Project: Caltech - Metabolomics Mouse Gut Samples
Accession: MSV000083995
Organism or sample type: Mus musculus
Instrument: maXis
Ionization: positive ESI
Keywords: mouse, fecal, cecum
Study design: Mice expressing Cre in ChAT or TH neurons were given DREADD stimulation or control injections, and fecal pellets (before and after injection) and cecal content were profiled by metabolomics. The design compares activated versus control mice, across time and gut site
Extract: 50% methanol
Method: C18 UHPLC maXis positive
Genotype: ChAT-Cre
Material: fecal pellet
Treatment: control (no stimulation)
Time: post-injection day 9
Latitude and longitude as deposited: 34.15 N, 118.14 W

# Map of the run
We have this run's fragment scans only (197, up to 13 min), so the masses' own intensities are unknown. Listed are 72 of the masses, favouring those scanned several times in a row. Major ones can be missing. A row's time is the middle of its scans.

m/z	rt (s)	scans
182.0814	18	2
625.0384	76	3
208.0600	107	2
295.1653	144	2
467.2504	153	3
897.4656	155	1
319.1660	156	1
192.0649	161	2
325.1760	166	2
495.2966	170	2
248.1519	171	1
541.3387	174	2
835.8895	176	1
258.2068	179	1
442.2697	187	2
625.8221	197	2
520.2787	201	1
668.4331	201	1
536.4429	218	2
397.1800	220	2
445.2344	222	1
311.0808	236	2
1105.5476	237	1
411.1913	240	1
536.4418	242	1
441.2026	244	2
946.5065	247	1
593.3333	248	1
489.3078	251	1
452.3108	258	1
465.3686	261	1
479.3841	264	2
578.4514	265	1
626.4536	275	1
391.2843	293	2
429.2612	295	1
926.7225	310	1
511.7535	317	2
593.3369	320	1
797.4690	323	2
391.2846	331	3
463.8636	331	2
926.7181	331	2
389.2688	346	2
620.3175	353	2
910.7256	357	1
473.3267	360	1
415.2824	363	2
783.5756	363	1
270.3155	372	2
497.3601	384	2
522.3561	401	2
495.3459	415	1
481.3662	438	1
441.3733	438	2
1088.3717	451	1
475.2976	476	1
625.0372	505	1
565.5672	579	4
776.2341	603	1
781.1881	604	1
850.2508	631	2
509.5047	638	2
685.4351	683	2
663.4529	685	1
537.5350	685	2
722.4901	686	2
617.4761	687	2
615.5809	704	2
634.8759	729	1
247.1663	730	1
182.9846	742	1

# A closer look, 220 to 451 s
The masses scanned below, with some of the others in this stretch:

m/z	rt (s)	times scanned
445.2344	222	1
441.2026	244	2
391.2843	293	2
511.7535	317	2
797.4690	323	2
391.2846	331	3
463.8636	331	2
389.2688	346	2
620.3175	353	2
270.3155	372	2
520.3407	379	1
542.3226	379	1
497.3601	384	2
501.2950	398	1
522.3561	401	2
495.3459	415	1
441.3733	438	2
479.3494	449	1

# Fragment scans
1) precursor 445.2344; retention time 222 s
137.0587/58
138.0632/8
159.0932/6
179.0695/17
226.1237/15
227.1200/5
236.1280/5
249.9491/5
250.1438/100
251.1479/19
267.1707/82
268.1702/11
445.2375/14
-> Tentatively JBIR-94, COc1cc(CCC(=O)NCCCCNC(=O)CCc2ccc(O)c(OC)c2)ccc1O (C24H32N2O6, [M+H]+). Estimated probability 0.67. Class: Phenols.
Candidates for C24H32N2O6 [M+H]+, with the chance of each:
JBIR-94, COc1cc(CCC(=O)NCCCCNC(=O)CCc2ccc(O)c(OC)c2)ccc1O 0.67
other 0.33
Peak formulas, by exact mass:
137.0587: C8H9O2+
179.0695: C10H11O3+
236.1280: C13H18NO3+
250.1438: C14H20NO3+
267.1707: C14H23N2O3+
268.1702: C18H22NO+
445.2375: C24H33N2O6+ (precursor)

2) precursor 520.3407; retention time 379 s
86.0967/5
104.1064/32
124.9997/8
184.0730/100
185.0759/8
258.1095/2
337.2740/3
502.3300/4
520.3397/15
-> LPC 18:2, C26H50NO7P, [M+H]+; lysophosphatidylcholine by its class-specific fragments.
Peak formulas, by exact mass:
86.0967: C5H12N+
104.1064: C5H14NO+
124.9997: C2H6O4P+
184.0730: C5H15NO4P+
520.3397: C26H51NO7P+ (precursor)

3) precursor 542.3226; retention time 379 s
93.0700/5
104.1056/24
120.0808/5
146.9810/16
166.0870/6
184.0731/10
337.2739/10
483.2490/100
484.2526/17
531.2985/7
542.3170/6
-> Appears at about the same time as scan 2, and the two masses fit one molecule, C26H50NO7P, as [M+H]+ there and [M+Na]+ here. That would make the ion C26H50NNaO7P+.
Peak formulas, by exact mass:
93.0700: C7H9+
120.0808: C8H10N+
146.9810: C2H5NaO4P+
337.2739: C21H37O3+
483.2490: C23H41NaO7P+ (loss of C3H9N)
542.3170: C26H50NNaO7P+ (precursor)

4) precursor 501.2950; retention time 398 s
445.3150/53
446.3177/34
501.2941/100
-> Ion formula probably C24H47NaO7P+. This ion alone may not settle the call.

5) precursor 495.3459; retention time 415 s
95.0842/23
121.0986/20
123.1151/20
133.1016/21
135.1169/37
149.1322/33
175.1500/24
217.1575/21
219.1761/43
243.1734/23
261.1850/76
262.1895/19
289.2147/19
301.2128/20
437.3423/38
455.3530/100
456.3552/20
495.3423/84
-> C30H48NaO4+; most likely C30H48O4 as [M+Na]+. No structure assigned. Estimated probability 0.75.
Candidates for C30H48O4 [M+Na]+, with the chance of each:
Hederagenin, CC1(C)CCC2(C(=O)O)CCC3(C)C(=CCC4C5(C)CCC(O)C(C)(CO)C5CCC43C)C2C1 0.06
CC1(C)CC(O)C2(C)CCC3(C)C(=CC(=O)C4C5(C)CCC(O)C(C)(CO)C5CCC43C)C2C1 0.05
Maslinic acid, CC1(C)CCC2(C(=O)O)CCC3(C)C(=CCC4C5(C)CC(O)C(O)C(C)(C)C5CCC43C)C2C1 0.04
Corosolic acid, CC1CCC2(C(=O)O)CCC3(C)C(=CCC4C5(C)CC(O)C(O)C(C)(C)C5CCC43C)C2C1C 0.03
other 0.82
Peak formulas, by exact mass:
133.1016: C10H13+
135.1169: C10H15+
149.1322: C11H17+
217.1575: C15H21O+
243.1734: C17H23O+
261.1850: C17H25O2+
301.2128: C18H30NaO2+
437.3423: C30H45O2+
455.3530: C30H47O3+ (loss of HNaO)
495.3423: C30H48NaO4+ (precursor)

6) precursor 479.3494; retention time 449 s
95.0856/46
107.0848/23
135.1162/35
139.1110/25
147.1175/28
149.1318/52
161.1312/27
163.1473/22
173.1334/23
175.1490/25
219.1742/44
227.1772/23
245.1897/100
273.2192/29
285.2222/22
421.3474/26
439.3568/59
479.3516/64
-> Low-mass fragments fit 163.1473 C12H19+, 149.1318 C11H17+, 135.1162 C10H15+, 107.0848 C8H11+, 95.0856 C7H11+. No confident formula. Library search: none. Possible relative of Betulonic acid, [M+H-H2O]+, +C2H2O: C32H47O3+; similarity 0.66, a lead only.

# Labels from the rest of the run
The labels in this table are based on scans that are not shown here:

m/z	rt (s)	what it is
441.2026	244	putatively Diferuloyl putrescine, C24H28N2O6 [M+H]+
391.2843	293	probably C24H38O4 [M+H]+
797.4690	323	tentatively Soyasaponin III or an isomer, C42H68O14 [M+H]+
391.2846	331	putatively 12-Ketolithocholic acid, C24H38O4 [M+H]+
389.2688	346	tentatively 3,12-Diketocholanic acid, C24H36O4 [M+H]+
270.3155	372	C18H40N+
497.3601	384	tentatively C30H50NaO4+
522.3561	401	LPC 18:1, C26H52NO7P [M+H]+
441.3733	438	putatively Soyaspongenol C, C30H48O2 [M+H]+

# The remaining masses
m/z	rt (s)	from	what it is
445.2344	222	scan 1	tentatively JBIR-94, C24H32N2O6 [M+H]+
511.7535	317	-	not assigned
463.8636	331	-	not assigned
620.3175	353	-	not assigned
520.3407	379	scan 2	LPC 18:2, C26H50NO7P [M+H]+
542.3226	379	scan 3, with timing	probably [M+Na]+ of the molecule that gives 520.3407 (LPC 18:2)
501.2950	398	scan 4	tentatively C24H47NaO7P+
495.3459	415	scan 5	probably C30H48O4 [M+Na]+
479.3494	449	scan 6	not assigned

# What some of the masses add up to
- At 379 s, 2 masses probably come from one molecule, LPC 18:2 (C26H50NO7P): 520.3407 [M+H]+ and 542.3226 [M+Na]+.